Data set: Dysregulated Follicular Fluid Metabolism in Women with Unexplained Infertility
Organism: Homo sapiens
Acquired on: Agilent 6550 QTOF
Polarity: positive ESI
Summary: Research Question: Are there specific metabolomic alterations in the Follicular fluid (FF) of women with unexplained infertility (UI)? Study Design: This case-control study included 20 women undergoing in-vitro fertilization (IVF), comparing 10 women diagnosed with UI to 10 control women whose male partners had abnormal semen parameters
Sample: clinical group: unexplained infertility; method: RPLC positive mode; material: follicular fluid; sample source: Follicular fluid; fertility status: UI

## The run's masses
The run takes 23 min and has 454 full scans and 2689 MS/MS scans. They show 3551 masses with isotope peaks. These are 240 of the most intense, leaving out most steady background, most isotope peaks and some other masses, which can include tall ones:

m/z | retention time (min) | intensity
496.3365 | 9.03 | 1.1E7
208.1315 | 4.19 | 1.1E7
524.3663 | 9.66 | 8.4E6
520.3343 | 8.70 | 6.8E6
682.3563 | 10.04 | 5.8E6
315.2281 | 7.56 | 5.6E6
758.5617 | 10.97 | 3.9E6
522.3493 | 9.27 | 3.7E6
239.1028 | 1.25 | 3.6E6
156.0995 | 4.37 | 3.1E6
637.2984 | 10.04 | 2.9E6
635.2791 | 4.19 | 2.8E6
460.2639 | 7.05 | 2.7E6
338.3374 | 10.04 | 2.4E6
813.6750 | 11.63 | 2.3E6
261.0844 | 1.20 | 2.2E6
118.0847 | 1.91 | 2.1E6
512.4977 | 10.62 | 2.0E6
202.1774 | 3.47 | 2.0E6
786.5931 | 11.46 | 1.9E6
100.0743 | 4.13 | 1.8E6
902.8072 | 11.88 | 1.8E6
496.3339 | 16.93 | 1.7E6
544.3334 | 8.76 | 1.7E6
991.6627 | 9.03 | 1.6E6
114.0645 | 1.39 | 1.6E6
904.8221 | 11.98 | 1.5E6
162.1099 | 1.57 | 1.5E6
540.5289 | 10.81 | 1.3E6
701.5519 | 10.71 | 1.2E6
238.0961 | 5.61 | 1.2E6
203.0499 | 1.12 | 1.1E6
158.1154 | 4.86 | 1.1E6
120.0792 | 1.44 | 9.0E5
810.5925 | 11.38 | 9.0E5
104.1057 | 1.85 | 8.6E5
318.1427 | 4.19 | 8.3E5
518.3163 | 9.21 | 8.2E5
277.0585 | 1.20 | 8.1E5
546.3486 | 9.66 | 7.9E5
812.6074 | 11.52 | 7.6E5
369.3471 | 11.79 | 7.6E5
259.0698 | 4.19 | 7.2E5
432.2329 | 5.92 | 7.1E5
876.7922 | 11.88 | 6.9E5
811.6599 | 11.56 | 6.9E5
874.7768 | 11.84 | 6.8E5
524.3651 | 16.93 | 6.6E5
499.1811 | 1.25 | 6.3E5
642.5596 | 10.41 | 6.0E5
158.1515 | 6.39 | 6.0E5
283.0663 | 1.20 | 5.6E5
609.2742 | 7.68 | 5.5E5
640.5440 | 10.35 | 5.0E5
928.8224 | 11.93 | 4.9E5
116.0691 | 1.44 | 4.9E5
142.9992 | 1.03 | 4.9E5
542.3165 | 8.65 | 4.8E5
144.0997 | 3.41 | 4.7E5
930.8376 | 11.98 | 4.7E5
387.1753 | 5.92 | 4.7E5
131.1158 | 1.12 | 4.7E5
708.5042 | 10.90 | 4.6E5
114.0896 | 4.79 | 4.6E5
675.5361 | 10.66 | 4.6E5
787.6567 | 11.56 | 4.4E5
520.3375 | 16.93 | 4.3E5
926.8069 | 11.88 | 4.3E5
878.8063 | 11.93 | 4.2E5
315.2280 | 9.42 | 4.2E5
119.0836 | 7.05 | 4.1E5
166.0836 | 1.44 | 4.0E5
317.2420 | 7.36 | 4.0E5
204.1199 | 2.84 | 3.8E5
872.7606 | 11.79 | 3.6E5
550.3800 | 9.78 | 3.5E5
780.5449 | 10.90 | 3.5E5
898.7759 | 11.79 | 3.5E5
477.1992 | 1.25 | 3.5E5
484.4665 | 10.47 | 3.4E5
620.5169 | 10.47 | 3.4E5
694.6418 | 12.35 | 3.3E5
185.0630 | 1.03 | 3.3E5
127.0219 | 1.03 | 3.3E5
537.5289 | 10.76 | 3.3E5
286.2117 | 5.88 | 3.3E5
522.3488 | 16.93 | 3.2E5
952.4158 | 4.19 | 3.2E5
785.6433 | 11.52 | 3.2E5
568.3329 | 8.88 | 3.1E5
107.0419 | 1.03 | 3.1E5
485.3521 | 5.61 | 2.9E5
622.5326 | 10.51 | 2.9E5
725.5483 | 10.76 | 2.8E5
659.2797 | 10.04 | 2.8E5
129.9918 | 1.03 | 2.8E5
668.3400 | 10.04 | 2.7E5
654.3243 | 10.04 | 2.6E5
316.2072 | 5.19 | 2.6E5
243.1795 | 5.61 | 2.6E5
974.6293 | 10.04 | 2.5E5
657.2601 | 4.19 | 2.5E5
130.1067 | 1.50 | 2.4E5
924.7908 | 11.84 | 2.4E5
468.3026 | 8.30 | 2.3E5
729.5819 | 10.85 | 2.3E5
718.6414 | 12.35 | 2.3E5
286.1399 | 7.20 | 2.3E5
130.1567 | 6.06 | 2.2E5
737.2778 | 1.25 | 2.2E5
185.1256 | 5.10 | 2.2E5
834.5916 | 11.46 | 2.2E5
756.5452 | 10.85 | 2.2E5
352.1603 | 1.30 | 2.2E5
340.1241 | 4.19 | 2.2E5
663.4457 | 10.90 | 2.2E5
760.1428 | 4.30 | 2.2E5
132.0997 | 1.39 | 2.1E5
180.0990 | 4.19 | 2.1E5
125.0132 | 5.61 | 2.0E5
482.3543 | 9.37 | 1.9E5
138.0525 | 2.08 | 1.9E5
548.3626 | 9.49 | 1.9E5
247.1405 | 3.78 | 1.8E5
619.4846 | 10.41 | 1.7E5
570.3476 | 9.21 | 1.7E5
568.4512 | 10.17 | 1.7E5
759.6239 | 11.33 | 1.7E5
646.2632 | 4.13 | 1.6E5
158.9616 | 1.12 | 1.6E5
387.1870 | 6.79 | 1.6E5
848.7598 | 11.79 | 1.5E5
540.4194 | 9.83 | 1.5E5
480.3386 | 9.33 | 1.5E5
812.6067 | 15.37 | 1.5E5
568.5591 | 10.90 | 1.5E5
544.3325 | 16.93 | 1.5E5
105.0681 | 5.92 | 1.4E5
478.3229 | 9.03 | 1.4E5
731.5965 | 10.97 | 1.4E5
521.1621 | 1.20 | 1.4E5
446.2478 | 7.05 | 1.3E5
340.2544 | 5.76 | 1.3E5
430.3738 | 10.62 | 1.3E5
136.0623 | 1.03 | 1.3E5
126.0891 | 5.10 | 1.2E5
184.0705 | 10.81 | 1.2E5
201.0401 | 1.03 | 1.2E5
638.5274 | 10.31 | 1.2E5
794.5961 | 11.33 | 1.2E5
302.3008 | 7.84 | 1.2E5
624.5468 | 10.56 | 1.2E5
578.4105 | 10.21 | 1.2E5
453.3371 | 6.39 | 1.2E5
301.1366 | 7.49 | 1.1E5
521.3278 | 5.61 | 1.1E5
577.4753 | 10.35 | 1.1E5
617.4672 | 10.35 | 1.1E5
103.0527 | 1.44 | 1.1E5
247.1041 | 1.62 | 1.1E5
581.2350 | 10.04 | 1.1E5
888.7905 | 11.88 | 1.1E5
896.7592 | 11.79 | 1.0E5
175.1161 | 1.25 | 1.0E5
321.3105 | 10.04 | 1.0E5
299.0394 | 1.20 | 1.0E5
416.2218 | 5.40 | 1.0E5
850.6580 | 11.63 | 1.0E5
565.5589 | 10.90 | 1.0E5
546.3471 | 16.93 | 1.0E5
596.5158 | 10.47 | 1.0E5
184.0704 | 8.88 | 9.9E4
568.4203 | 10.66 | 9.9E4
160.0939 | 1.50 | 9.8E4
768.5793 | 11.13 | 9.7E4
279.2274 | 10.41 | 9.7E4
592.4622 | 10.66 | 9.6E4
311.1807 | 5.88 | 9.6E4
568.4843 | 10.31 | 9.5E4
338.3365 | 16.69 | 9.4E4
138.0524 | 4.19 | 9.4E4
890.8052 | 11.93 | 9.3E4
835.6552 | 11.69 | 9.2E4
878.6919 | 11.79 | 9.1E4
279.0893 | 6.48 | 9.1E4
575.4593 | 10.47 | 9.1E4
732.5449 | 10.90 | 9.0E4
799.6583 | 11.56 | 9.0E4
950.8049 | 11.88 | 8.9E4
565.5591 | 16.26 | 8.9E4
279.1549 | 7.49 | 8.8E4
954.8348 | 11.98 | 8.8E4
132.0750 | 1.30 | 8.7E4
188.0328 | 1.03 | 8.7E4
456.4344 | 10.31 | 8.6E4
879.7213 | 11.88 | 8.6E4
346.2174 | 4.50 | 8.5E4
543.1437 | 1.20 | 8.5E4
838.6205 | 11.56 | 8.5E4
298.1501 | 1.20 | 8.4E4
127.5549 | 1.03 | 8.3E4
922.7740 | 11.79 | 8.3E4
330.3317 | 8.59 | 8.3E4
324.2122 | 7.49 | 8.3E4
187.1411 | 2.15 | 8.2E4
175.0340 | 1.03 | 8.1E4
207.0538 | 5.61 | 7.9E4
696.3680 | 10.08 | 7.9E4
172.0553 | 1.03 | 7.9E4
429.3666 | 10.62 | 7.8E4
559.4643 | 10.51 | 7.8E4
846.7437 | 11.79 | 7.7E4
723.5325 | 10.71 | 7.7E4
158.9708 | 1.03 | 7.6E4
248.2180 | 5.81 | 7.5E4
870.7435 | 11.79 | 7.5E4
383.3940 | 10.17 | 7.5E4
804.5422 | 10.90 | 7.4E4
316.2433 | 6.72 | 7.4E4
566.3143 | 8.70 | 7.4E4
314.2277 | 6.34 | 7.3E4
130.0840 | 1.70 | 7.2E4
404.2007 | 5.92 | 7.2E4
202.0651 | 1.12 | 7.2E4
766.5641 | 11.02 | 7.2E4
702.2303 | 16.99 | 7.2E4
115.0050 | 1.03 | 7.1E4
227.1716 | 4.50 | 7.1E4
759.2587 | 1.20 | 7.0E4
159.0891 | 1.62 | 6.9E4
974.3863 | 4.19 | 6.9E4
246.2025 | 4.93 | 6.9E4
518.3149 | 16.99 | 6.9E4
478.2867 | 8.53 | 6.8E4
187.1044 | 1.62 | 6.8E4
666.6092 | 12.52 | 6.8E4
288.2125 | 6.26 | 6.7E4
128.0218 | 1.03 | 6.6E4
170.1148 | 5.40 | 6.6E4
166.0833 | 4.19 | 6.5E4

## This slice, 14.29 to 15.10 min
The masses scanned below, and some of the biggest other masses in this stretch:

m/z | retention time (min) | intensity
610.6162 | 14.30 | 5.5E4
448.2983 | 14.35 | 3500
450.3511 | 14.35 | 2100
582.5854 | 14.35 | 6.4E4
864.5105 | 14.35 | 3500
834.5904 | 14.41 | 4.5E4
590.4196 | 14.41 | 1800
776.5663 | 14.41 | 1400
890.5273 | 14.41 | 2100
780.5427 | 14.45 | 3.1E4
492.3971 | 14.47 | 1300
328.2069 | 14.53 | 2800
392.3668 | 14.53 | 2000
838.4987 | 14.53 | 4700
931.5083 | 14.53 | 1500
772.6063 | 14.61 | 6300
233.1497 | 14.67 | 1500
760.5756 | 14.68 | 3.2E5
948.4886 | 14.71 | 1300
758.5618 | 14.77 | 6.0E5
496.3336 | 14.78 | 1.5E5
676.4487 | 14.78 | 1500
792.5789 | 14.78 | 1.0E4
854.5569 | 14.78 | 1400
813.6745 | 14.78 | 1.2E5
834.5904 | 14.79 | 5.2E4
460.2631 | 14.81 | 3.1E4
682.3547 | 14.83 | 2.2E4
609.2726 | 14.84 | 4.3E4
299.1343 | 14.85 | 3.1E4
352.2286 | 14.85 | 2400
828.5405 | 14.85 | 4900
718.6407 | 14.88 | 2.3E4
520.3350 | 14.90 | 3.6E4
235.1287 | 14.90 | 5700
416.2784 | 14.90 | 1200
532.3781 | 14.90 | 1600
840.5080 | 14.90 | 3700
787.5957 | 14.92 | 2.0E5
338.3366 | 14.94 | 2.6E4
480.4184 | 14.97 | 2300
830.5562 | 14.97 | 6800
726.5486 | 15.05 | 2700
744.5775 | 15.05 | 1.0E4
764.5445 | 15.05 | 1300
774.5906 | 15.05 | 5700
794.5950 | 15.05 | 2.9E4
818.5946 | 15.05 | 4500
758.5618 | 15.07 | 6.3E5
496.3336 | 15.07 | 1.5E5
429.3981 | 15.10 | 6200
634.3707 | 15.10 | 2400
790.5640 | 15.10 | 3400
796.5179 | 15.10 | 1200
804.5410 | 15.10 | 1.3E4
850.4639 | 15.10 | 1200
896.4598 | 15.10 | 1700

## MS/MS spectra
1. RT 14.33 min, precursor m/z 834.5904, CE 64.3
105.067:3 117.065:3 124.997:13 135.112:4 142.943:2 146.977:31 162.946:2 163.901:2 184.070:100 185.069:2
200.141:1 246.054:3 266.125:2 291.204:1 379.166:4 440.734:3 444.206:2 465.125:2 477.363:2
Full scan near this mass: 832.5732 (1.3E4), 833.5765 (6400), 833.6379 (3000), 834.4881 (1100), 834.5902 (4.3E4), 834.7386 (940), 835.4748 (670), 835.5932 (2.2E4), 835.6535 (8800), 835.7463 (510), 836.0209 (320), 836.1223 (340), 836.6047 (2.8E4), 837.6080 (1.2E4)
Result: Composition C46H86NNaO8P+; not identified further. This ion alone may not settle the call.

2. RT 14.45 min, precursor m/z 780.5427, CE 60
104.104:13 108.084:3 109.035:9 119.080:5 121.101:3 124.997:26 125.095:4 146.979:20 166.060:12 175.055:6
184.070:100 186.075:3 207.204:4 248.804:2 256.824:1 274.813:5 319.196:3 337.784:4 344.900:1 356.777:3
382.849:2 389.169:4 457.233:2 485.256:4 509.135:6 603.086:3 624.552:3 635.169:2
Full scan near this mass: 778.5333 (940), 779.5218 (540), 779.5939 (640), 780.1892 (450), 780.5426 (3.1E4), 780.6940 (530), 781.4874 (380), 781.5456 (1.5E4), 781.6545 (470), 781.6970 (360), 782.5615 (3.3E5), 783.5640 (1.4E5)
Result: Composition C42H80NNaO8P+; not identified further. Class: Glycerophospholipids. This ion alone may not settle the call.

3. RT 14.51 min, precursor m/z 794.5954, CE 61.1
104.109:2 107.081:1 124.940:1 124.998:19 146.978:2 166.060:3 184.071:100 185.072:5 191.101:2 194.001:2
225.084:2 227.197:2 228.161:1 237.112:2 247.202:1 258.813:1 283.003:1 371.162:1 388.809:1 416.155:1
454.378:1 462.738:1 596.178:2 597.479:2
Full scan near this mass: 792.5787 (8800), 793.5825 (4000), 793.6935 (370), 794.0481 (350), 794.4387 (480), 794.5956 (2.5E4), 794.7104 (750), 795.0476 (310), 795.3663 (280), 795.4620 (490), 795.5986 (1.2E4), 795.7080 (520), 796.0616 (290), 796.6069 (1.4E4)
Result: Assigned ions: 184.071 C5H15NO4P+, 124.998 C2H6O4P+. Ion C46H85NO7P+, likely [M+H]+ of C46H84NO7P; structure open.

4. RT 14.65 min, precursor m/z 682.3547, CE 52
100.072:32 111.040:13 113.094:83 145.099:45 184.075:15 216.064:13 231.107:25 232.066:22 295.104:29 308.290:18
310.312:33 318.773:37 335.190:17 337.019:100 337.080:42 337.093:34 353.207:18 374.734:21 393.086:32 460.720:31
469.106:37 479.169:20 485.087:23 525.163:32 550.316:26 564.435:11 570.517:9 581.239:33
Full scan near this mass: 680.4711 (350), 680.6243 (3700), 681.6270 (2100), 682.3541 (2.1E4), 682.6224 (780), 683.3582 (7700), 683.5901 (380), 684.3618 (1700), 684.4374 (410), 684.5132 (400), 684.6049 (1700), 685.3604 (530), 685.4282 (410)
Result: Fragment formulas: 581.239 C31H30FN8O3+, 479.169 C26H20FN8O+. Best formula C37H44FN9O3 as [M+H]+; not identified further.

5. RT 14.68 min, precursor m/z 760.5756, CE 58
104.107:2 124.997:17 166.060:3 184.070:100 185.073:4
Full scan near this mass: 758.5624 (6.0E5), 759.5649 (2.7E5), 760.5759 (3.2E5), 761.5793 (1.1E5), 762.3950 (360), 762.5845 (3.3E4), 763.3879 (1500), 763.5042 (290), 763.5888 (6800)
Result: Tentative composition C42H81NO8P+. The selected precursor is its M+2 isotope peak.

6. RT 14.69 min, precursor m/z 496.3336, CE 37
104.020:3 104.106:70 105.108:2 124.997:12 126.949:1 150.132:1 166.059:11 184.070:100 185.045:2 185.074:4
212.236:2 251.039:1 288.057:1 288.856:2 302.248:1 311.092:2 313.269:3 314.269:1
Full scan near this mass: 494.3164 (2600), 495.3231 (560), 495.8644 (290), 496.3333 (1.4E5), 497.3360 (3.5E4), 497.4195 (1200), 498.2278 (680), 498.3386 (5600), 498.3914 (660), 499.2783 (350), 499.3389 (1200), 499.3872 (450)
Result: Fragments are those of a lysophosphatidylcholine. Mass fits LPC 16:0, C24H50NO7P, as [M+H]+. Branching and the place of the chain on the backbone are not determined.

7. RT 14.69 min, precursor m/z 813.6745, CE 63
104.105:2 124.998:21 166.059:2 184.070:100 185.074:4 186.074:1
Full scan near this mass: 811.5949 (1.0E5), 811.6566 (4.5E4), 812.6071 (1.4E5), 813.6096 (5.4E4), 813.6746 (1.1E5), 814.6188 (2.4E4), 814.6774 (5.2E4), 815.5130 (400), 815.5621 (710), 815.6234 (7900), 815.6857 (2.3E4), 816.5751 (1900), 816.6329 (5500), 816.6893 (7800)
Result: Fragments are those of a sphingomyelin. Mass fits SM 42:2;O2, C47H93N2O6P, as [M+H]+. Only the total of carbons and double bonds is known.

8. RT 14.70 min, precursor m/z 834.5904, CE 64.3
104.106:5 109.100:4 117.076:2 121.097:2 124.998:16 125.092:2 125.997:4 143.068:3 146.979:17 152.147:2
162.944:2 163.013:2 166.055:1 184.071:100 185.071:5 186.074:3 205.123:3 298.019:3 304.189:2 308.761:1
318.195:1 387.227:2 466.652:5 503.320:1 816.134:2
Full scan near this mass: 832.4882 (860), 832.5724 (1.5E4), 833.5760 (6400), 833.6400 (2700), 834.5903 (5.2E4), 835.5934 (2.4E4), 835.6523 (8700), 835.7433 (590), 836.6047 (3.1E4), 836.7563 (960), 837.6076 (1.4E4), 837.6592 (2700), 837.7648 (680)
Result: Composition C48H85NO8P+; not identified further. Class: Glycerophospholipids.

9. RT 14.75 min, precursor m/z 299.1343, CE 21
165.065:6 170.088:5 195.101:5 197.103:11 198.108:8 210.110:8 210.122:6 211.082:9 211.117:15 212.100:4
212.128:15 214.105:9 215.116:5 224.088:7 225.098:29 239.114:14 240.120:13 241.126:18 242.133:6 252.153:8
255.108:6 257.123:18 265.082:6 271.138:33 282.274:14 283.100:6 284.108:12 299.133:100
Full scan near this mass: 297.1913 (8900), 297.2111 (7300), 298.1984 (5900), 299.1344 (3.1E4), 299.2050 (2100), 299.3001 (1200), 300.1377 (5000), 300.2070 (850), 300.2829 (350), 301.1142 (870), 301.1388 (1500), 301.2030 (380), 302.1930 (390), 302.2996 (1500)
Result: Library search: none. Ranked ion formulas (unconfirmed): C12H19N4O5+ 0.28. Neutral losses: CO to 271.138, C2H2O to 257.123, C2H4O2 to 239.114.

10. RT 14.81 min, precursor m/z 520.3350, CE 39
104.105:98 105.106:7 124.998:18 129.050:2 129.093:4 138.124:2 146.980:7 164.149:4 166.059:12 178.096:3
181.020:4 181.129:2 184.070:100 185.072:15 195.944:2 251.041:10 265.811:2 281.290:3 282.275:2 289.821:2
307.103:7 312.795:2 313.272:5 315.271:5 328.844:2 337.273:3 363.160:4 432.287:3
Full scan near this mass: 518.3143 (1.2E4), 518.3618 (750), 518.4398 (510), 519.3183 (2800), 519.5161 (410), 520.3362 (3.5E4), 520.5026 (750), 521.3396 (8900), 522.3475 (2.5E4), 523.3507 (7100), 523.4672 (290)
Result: Composition C26H51NO7P+; not identified further. A better scan would help confirm this.

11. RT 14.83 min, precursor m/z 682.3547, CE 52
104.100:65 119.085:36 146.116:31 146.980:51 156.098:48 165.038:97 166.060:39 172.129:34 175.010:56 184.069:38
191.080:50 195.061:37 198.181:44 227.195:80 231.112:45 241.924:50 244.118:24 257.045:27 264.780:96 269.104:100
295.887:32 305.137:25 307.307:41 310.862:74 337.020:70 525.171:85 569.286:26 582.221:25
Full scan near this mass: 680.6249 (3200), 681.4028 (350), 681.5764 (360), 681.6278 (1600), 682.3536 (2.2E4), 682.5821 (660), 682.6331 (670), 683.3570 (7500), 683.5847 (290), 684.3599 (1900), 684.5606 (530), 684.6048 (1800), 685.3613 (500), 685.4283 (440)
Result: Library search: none. No confident formula. Low-mass fragments fit 119.085 C9H11+.

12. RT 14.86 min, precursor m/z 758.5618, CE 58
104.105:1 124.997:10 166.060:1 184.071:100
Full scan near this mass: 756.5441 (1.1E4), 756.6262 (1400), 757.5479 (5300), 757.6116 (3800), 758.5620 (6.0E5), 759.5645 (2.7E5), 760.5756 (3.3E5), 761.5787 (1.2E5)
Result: Composition C42H81NO8P+; not identified further. Class: Glycerophospholipids.

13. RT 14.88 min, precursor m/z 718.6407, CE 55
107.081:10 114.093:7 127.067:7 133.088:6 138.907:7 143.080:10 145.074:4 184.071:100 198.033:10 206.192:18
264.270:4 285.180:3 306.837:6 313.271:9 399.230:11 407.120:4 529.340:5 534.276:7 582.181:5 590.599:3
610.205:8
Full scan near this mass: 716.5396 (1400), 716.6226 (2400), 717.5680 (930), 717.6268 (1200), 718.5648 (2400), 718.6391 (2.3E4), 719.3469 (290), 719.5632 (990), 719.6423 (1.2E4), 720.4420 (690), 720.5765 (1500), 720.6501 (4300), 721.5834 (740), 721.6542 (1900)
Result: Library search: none. No confident formula. Low-mass fragments fit 143.080 C6H11N2O2+, 107.081 C3H11N2O2+.

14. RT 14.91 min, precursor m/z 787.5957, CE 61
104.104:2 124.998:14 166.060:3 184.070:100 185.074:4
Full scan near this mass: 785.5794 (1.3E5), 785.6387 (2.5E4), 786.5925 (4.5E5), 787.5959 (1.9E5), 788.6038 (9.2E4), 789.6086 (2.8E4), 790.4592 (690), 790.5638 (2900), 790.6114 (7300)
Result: Tentative composition C44H85NO8P+. The selected precursor is its M+1 isotope peak.

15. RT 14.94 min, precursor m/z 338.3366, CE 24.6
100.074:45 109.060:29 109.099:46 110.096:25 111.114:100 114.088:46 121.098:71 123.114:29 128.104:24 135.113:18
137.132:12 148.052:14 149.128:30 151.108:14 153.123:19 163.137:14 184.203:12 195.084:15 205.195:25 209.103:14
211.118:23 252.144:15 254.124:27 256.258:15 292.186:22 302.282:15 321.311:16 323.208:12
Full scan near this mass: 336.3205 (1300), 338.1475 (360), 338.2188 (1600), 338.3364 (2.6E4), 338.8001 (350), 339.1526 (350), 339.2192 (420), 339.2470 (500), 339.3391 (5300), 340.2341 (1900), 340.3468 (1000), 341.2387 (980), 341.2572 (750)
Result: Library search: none. No confident formula. Neutral losses: NH3 to 321.311. Low-mass fragments fit 137.132 C10H17+.

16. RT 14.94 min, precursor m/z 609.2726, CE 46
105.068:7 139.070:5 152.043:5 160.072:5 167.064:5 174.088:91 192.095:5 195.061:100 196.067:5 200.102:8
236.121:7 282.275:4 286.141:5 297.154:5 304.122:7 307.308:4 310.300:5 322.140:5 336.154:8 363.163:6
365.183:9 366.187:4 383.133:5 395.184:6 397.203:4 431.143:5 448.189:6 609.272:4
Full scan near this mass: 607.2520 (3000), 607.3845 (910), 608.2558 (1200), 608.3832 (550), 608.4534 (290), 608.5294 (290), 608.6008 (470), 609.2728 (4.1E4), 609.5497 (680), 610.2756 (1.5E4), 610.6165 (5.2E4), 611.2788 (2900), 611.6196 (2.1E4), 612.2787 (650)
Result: Peaks explained: 448.189 C30H26NO3+, 395.184 C24H27O5+, 365.183 C22H25N2O3+, 363.163 C16H27O9+. Composition C33H41N2O9+; not identified further.

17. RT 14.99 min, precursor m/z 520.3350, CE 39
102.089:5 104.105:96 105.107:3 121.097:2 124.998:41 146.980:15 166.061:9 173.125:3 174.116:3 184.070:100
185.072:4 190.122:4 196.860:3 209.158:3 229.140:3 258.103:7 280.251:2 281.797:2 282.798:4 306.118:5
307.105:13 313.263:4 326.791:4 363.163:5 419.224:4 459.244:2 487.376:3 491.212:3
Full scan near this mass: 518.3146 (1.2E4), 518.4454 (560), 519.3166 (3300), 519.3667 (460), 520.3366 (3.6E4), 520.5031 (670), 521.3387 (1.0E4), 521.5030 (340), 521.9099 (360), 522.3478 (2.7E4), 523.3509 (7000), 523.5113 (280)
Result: Composition C26H51NO7P+; not identified further. Class: Glycerophospholipids. A better scan would help confirm this.

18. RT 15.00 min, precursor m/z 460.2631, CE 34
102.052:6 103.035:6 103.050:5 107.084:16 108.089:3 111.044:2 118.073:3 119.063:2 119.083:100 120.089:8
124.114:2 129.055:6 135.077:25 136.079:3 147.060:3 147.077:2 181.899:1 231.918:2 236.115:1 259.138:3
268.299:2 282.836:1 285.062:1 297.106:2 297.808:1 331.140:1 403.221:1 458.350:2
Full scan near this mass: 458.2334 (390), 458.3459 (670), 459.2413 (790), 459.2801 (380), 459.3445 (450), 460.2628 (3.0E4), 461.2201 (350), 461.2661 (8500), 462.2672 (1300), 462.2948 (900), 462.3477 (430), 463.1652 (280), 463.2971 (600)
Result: Tentative composition C26H38NO6+. A better scan would help confirm this. Some main peaks are unassigned, so the spectrum may be mixed.

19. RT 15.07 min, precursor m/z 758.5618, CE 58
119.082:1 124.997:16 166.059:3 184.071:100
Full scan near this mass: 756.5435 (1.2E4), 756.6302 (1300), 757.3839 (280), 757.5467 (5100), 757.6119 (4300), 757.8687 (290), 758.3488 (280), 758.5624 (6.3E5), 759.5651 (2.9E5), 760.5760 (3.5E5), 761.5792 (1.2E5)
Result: Ion C42H81NO8P+, likely [M+H]+ of C42H80NO8P; structure open.

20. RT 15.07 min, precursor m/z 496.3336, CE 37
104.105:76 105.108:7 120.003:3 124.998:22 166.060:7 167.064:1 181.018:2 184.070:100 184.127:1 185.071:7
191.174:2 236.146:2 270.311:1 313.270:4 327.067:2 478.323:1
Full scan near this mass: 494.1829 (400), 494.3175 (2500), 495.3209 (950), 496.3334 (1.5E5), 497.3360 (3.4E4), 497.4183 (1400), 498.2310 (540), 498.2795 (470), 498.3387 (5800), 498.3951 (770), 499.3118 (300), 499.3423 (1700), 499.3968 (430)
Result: Composition C24H51NO7P+; not identified further. A better scan would help confirm this.

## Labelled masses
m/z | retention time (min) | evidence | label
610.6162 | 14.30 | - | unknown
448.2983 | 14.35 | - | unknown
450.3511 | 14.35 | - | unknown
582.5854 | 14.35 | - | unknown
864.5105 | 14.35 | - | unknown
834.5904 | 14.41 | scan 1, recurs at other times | probably C46H86NNaO8P+ (perhaps background, or a peak's tail)
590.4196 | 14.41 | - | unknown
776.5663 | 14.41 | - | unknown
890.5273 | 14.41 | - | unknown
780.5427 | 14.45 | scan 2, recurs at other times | probably C42H80NNaO8P+ (perhaps background, or a peak's tail)
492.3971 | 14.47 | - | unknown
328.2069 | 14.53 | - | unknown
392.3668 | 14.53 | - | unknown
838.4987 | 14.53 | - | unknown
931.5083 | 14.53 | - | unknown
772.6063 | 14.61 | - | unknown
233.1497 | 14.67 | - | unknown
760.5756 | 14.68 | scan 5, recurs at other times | perhaps an isotope peak of C42H81NO8P+ (perhaps background, or a peak's tail)
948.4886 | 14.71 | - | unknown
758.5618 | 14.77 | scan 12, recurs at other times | C42H81NO8P+ (perhaps background, or a peak's tail)
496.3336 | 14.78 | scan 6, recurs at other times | LPC 16:0, C24H50NO7P [M+H]+ (perhaps background, or a peak's tail)
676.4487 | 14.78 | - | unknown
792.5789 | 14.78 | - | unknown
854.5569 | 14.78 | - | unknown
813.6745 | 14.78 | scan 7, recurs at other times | SM 42:2;O2, C47H93N2O6P [M+H]+ (perhaps background, or a peak's tail)
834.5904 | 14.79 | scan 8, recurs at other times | C48H85NO8P+ (perhaps background, or a peak's tail)
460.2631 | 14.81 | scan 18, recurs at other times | tentatively C26H38NO6+ (the spectrum may be mixed) (perhaps background, or a peak's tail)
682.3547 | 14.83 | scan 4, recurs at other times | probably C37H44FN9O3 [M+H]+ (perhaps background, or a peak's tail)
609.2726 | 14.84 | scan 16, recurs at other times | probably C33H41N2O9+ (perhaps background, or a peak's tail)
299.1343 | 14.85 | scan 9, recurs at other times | unknown (perhaps background, or a peak's tail)
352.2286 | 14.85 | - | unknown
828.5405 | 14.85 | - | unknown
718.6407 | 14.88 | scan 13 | unknown
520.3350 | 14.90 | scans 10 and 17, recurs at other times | probably C26H51NO7P+ (perhaps background, or a peak's tail)
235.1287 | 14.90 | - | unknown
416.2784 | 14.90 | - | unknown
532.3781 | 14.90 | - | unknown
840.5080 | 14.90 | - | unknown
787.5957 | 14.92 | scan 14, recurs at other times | perhaps an isotope peak of C44H85NO8P+ (perhaps background, or a peak's tail)
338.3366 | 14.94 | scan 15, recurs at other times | unknown (perhaps background, or a peak's tail)
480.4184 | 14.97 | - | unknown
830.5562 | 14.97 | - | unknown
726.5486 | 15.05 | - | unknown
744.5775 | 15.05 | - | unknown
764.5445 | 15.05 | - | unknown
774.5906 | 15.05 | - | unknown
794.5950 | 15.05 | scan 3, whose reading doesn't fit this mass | unknown
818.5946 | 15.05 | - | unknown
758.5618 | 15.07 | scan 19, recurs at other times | probably C42H80NO8P [M+H]+ (perhaps background, or a peak's tail)
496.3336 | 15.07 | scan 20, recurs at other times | probably C24H51NO7P+ (perhaps background, or a peak's tail)
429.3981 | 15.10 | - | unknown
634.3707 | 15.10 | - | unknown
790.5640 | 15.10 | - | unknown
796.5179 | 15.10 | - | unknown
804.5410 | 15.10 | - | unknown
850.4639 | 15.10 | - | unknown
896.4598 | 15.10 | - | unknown